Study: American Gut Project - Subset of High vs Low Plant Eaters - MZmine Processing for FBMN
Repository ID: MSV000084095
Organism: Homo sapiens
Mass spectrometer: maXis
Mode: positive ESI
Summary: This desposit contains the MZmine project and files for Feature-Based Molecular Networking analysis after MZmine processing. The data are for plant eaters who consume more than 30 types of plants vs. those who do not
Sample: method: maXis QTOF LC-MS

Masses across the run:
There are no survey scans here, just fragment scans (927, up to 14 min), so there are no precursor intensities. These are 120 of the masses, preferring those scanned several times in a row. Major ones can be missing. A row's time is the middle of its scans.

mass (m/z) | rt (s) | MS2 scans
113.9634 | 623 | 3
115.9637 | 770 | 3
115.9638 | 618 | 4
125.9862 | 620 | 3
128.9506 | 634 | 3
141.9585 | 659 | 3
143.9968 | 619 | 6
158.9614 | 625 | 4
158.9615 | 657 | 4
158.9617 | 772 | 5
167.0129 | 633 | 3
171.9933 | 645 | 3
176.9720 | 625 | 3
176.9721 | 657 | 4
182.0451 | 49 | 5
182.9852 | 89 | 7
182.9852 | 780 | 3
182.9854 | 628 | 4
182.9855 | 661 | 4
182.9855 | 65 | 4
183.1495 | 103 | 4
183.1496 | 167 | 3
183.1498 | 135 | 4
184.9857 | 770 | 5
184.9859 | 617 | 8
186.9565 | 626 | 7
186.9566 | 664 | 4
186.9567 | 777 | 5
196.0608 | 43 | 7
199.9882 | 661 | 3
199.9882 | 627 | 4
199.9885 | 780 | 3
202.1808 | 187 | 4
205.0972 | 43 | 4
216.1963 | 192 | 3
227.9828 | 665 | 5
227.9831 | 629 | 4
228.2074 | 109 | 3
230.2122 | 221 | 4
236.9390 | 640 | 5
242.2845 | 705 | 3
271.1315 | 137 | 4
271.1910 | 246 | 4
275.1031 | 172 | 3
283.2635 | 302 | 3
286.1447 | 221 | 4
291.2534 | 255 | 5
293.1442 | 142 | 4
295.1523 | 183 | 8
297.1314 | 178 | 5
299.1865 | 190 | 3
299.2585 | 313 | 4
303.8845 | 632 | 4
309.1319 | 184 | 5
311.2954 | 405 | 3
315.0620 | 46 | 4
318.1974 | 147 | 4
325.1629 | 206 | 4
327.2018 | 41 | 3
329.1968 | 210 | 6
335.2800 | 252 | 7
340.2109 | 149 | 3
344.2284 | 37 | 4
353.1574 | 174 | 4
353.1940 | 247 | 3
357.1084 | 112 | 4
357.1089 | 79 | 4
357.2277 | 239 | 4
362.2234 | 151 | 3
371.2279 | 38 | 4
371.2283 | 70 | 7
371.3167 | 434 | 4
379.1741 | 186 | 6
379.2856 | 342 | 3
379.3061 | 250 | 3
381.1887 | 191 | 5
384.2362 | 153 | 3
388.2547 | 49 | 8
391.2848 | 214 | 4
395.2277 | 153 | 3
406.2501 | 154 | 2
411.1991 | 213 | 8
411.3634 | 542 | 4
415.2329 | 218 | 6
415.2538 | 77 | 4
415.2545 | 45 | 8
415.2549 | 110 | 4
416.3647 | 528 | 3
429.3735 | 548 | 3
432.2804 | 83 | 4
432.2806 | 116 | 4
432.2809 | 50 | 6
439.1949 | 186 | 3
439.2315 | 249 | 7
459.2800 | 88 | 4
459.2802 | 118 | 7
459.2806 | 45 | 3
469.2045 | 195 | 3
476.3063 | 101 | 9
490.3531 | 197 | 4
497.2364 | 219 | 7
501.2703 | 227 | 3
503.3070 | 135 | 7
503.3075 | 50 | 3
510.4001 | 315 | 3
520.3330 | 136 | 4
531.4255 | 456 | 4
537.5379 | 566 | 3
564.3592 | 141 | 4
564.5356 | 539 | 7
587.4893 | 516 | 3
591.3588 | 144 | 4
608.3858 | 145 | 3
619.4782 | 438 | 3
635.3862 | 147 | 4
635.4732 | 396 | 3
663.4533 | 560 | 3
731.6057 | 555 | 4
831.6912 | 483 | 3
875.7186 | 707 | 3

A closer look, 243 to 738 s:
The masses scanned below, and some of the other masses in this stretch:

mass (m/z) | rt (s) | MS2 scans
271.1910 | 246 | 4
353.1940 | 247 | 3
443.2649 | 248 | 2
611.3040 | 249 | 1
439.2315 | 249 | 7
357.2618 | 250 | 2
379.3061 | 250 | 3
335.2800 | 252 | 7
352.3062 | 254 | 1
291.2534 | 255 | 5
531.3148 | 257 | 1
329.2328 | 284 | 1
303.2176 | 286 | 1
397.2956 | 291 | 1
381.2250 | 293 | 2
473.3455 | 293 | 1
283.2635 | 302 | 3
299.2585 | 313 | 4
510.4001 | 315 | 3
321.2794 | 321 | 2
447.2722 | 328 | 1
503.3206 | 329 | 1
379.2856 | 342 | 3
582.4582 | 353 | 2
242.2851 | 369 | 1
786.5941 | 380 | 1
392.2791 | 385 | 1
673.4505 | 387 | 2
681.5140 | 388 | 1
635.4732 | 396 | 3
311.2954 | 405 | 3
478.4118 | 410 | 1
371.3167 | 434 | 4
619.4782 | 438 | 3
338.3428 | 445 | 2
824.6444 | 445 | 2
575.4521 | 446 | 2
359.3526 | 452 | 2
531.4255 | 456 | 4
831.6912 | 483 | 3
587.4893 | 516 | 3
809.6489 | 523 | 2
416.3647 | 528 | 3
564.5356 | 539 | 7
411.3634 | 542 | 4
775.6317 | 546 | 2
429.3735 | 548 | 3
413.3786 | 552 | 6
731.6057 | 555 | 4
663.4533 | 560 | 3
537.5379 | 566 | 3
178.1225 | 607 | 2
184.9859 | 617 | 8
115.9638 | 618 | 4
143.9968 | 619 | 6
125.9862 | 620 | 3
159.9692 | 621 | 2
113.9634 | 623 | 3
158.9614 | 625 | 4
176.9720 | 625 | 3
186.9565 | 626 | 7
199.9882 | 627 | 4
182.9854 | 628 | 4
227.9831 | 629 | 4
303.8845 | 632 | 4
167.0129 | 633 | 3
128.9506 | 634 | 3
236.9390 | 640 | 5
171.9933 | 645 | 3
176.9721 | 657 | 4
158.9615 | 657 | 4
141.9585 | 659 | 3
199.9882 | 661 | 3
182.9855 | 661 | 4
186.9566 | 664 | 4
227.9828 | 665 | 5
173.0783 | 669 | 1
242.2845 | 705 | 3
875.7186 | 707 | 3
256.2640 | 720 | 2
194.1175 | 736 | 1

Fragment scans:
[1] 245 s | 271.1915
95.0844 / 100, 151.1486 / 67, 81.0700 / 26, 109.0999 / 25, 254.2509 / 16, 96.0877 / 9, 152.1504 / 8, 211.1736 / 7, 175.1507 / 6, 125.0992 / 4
Best ion formula, uncertain: C15H27O4+. A better scan would help confirm this.
Fragment ions:
  81.0700: C6H9+
  95.0844: C7H11+
  151.1486: C11H19+

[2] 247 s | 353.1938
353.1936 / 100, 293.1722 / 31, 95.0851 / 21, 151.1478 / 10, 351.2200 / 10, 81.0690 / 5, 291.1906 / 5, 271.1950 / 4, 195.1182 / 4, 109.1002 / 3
Best ion formula, uncertain: C17H30NaO6+. A better scan would help confirm this.
Fragment ions:
  81.0690: C6H9+
  95.0851: C7H11+
  109.1002: C8H13+
  151.1478: C11H19+
  293.1722: C15H26NaO4+ (C2H4O2 lost)
  353.1936: C17H30NaO6+ precursor

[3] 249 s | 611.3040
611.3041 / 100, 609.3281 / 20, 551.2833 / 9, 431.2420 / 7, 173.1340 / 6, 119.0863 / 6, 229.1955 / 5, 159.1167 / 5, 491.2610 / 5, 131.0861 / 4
Neutral losses: C2H4O2 to 551.2833. By mass alone: 159.1167 C12H15+, 131.0861 C10H11+. No confident formula. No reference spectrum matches.

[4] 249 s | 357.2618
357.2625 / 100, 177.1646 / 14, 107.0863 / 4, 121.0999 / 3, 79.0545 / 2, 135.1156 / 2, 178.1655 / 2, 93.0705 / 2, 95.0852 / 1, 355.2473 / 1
Best ion formula, uncertain: C18H38NaO5+. This ion alone may not settle the call.

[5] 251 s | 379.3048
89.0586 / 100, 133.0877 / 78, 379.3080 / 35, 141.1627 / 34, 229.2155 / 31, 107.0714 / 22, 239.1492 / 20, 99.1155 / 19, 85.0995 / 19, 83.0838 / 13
Best ion formula, uncertain: C20H43O6+.

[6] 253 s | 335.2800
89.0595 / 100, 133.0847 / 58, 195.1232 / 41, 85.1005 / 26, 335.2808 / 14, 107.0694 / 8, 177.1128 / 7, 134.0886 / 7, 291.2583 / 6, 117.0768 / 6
Likely formula C18H38O5 ([M+H]+, ion C18H39O5+). Likely class: Organooxygen compounds. A better scan would help confirm this.
Fragment ions:
  85.1005: C6H13+
  107.0694: C4H11O3+
  195.1232: C8H19O5+
  335.2808: C18H39O5+ precursor
Possible structures for C18H38O5 [M+H]+ (probability):
  2-[2-[2-(2-decoxyethoxy)ethoxy]ethoxy]ethanol, CCCCCCCCCCOCCOCCOCCOCCO, p=16%
  2-[2-[2-[2-(3-methylnonoxy)ethoxy]ethoxy]ethoxy]ethanol, CCCCCCC(C)CCOCCOCCOCCOCCO, p=3%
  none of these, p=81%

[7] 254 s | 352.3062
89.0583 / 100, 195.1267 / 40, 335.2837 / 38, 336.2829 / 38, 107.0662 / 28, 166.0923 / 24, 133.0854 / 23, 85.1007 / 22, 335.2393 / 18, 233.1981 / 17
Comes out with scan 6, and the two masses fit one molecule, C18H38O5, as [M+H]+ there and [M+NH4]+ here. So this ion is probably C18H42NO5+.

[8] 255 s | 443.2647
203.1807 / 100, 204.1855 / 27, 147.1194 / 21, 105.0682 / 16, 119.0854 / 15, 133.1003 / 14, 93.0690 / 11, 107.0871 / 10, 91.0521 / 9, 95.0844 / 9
Best ion formula, uncertain: C23H39O8+. A better scan would help confirm this.

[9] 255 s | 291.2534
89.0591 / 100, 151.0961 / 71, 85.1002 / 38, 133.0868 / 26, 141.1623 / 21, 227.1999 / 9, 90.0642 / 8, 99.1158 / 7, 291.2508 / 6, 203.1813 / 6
Likely formula C16H34O4 ([M+H]+, ion C16H35O4+). Likely class: Organooxygen compounds. A better scan would help confirm this.
Fragment ions:
  85.1002: C6H13+
  99.1158: C7H15+
  151.0961: C6H15O4+
  227.1999: C14H27O2+
  291.2508: C16H35O4+ precursor
Possible structures for C16H34O4 [M+H]+ (probability):
  2-[2-(2-decoxyethoxy)ethoxy]ethanol, CCCCCCCCCCOCCOCCOCCO, p=44%
  2-[2-(2-decan-2-yloxyethoxy)ethoxy]ethanol, CCCCCCCCC(C)OCCOCCOCCO, p=13%
  2-[2-(2-decan-3-yloxyethoxy)ethoxy]ethanol, CCCCCCCC(CC)OCCOCCOCCO, p=4%
  none of these, p=39%

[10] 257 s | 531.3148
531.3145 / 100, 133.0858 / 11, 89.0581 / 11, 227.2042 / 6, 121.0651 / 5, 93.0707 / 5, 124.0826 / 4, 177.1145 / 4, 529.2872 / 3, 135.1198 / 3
By mass alone: 133.0858 C6H13O3+, 121.0651 C8H9O+. No confident formula. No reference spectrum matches.

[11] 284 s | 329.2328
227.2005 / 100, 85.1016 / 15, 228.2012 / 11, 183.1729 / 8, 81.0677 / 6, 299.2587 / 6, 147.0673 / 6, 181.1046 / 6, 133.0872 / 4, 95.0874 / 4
Best ion formula, uncertain: C18H33O5+.
Fragment ions:
  85.1016: C6H13+
  227.2005: C14H27O2+

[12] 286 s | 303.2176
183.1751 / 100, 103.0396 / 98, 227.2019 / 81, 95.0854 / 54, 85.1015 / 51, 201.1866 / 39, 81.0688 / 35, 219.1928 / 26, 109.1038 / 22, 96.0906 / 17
By mass alone: 103.0396 C4H7O3+, 95.0854 C7H11+, 85.1015 C6H13+. No confident formula. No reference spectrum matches.

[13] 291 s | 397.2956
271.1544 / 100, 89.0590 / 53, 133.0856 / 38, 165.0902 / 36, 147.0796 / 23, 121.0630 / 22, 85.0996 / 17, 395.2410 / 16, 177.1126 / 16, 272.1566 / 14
Likely formula C23H40O5 ([M+H]+, ion C23H41O5+). A better scan would help confirm this.
Fragment ions:
  147.0796: C10H11O+
  165.0902: C10H13O2+
  271.1544: C14H23O5+

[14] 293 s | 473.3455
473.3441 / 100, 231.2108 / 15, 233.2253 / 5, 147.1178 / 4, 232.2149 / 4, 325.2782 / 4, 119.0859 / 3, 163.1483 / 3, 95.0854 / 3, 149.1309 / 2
Likely formula C24H50O7 ([M+Na]+, ion C24H50NaO7+). Likely class: Organooxygen compounds. This ion alone may not settle the call.
Fragment ions:
  95.0854: C7H11+
  119.0859: C9H11+
  163.1483: C12H19+
  231.2108: C17H27+
  233.2253: C17H29+
  473.3441: C24H50NaO7+ precursor

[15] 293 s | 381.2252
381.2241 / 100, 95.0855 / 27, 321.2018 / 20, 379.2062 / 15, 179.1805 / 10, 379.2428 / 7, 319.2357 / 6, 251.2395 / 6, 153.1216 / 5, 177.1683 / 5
Best ion formula, uncertain: C19H34NaO6+.

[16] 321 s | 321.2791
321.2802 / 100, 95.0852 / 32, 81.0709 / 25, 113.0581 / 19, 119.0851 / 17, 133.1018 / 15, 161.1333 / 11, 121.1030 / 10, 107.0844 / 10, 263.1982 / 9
The ion is C21H37O2+.

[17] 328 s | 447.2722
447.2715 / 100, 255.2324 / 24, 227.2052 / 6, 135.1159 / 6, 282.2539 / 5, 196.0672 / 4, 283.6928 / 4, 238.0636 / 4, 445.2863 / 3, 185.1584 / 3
Best ion formula, uncertain: C24H40NaO6+. This ion alone may not settle the call.

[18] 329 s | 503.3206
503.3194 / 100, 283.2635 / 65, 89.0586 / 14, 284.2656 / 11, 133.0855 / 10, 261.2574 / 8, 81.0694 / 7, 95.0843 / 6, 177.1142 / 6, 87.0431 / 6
By mass alone: 87.0431 C4H7O2+, 81.0694 C6H9+. No confident formula. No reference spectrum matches.

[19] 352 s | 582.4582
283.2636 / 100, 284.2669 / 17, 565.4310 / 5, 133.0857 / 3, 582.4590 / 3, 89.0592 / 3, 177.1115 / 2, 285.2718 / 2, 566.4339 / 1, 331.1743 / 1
Likely CCCCCCCCCCCCCCCC(=O)OCCOCCOCCOCCOCCOCCOCCO or a close isomer (C30H60O9, [M+NH4]+). Likely class: Fatty Acyls.
Fragment ions:
  283.2636: C18H35O2+
  565.4310: C30H61O9+ (NH3 lost)
  582.4590: C30H64NO9+ precursor

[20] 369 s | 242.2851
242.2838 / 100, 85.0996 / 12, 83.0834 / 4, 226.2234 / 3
The ion is C16H36N+.

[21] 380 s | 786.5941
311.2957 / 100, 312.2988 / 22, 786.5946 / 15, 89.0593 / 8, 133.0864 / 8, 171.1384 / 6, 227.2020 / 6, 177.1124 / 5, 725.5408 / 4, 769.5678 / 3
The ion is C40H84NO13+.

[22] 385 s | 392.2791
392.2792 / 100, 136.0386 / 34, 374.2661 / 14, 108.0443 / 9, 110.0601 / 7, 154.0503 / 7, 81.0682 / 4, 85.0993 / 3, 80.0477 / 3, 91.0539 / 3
By mass alone: 154.0503 C7H8NO3+, 110.0601 C6H8NO+, 108.0443 C6H6NO+, 91.0539 C7H7+. No confident formula. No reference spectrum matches.

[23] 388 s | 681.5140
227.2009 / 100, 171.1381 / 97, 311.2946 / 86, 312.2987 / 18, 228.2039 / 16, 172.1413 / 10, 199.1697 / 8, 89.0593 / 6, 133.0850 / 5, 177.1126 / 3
[M+H]+ of C36H72O11; a weak lead is CCCCCCCCCCCCCCCCCC(=O)OCCOCCOCCOCCOCCOCCOCCOCCOCCO or something close to it. Likely class: Fatty Acyls.
Fragment ions:
  89.0593: C4H9O2+
  133.0850: C6H13O3+
  171.1381: C10H19O2+
  199.1697: C12H23O2+
  227.2009: C14H27O2+
  311.2946: C20H39O2+
Possible structures for C36H72O11 [M+H]+ (probability):
  CCCCCCCCCCCCCCCCCC(=O)OCCOCCOCCOCCOCCOCCOCCOCCOCCO, p=33%
  none of these, p=67%

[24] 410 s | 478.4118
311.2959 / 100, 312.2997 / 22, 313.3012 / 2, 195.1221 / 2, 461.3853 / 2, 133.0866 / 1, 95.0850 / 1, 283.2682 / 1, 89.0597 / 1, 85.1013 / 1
The ion is C26H56NO6+. Much of the strong signal is not assigned to this ion.

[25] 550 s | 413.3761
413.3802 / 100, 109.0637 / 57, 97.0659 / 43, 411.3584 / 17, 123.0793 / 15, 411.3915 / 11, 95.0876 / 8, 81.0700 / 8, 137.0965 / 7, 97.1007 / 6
By mass alone: 137.0965 C9H13O+, 97.1007 C7H13+, 81.0700 C6H9+. No confident formula. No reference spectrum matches.

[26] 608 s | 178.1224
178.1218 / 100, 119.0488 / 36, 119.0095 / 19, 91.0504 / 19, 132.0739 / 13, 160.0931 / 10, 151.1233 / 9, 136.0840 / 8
The ion is C11H16NO+.

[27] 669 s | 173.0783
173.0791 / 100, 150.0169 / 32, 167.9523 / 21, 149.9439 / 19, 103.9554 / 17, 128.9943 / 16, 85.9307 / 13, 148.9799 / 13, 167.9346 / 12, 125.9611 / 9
Likely inorganic or metal-containing ion. A better scan would help confirm this.

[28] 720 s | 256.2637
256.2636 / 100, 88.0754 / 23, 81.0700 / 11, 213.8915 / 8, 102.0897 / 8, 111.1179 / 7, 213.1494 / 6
[M+H]+ of C16H33NO; a weak lead is Palmitamide, CCCCCCCCCCCCCCCC(N)=O or something close to it.
Fragment ions:
  81.0700: C6H9+
  88.0754: C4H10NO+
  256.2636: C16H34NO+ precursor

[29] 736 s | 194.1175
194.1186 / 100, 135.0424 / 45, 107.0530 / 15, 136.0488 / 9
Best ion formula, uncertain: C11H16NO2+. A better scan would help confirm this.

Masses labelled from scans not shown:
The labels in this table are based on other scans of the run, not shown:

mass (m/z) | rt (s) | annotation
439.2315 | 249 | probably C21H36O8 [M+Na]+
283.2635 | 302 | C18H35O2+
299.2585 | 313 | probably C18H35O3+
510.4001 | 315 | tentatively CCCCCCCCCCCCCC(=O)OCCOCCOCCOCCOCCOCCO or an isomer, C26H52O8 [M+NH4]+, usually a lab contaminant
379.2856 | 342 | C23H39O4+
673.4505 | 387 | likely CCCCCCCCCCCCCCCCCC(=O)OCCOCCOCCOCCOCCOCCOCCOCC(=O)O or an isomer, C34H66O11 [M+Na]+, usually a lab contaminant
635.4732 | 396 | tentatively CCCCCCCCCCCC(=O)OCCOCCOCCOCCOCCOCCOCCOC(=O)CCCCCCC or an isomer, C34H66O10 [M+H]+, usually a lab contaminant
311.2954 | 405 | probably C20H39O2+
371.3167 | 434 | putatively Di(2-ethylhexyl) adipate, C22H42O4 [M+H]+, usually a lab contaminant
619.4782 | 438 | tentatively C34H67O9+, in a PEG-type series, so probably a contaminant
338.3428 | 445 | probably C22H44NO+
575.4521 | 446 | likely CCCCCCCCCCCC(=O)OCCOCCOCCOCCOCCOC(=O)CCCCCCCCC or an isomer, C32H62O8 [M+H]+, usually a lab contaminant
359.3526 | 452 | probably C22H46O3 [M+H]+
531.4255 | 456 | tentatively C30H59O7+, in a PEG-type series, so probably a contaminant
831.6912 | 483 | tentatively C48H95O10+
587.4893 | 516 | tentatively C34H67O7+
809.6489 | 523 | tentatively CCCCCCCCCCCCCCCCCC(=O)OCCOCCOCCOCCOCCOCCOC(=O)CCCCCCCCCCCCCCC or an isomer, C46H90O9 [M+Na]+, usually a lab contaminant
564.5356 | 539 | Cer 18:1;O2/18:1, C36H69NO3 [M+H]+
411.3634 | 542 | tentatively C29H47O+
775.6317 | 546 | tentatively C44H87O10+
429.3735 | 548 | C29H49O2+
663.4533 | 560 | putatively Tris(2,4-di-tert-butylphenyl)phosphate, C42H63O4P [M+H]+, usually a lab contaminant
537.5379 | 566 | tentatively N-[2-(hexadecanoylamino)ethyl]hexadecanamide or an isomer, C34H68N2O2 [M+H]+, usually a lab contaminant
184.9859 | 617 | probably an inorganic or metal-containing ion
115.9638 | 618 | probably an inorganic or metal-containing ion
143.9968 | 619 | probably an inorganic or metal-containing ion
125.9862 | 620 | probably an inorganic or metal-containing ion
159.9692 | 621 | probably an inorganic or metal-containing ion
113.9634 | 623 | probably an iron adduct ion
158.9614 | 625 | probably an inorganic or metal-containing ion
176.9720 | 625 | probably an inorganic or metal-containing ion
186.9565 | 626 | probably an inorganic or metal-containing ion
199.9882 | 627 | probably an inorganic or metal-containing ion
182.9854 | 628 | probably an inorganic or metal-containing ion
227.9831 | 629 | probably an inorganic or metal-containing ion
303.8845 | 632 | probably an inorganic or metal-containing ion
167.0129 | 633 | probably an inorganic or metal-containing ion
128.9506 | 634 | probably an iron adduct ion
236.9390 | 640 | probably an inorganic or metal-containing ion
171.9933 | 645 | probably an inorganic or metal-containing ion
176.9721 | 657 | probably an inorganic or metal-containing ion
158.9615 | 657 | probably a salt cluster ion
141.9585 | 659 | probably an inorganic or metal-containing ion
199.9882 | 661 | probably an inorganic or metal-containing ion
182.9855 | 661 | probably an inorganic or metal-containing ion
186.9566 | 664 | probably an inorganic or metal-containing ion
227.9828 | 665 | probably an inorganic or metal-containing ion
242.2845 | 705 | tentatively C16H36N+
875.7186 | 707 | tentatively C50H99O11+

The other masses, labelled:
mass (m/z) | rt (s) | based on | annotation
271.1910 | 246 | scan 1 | tentatively C15H27O4+
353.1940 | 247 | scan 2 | tentatively C17H30NaO6+
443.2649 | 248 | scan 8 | tentatively C23H39O8+
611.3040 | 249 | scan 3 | unlabelled
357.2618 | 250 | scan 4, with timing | probably [M+Na]+ of the molecule that gives 335.2800 (C18H38O5)
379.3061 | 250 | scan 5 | tentatively C20H43O6+
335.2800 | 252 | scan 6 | probably C18H38O5 [M+H]+
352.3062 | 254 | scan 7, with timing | probably [M+NH4]+ of the molecule that gives 335.2800 (C18H38O5)
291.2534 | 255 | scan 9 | probably C16H34O4 [M+H]+
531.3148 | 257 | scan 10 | unlabelled
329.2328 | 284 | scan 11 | tentatively C18H33O5+
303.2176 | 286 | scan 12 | unlabelled
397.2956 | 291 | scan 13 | probably C23H40O5 [M+H]+
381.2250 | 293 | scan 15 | tentatively C19H34NaO6+
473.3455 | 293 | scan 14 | probably C24H50O7 [M+Na]+
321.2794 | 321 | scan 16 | probably C21H37O2+
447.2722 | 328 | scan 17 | tentatively C24H40NaO6+
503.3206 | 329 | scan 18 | unlabelled
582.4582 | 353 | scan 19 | likely CCCCCCCCCCCCCCCC(=O)OCCOCCOCCOCCOCCOCCOCCO or an isomer, C30H60O9 [M+NH4]+, usually a lab contaminant
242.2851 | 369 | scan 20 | probably C16H36N+
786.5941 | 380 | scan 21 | probably C40H84NO13+
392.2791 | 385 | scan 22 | unlabelled
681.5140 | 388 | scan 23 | tentatively CCCCCCCCCCCCCCCCCC(=O)OCCOCCOCCOCCOCCOCCOCCOCCOCCO or an isomer, C36H72O11 [M+H]+, usually a lab contaminant
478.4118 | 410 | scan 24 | probably C26H56NO6+ (the spectrum may be mixed)
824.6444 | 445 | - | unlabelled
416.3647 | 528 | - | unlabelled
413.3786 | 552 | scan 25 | unlabelled
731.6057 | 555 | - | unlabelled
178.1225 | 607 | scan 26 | probably C11H16NO+
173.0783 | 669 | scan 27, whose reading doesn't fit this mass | unlabelled
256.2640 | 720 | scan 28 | tentatively Palmitamide or an isomer, C16H33NO [M+H]+, usually a lab contaminant
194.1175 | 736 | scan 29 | tentatively C11H16NO2+

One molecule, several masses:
- At 252 s, 3 masses probably come from one molecule, C18H38O5: 335.2800 [M+H]+, 357.2618 [M+Na]+ and 352.3062 [M+NH4]+.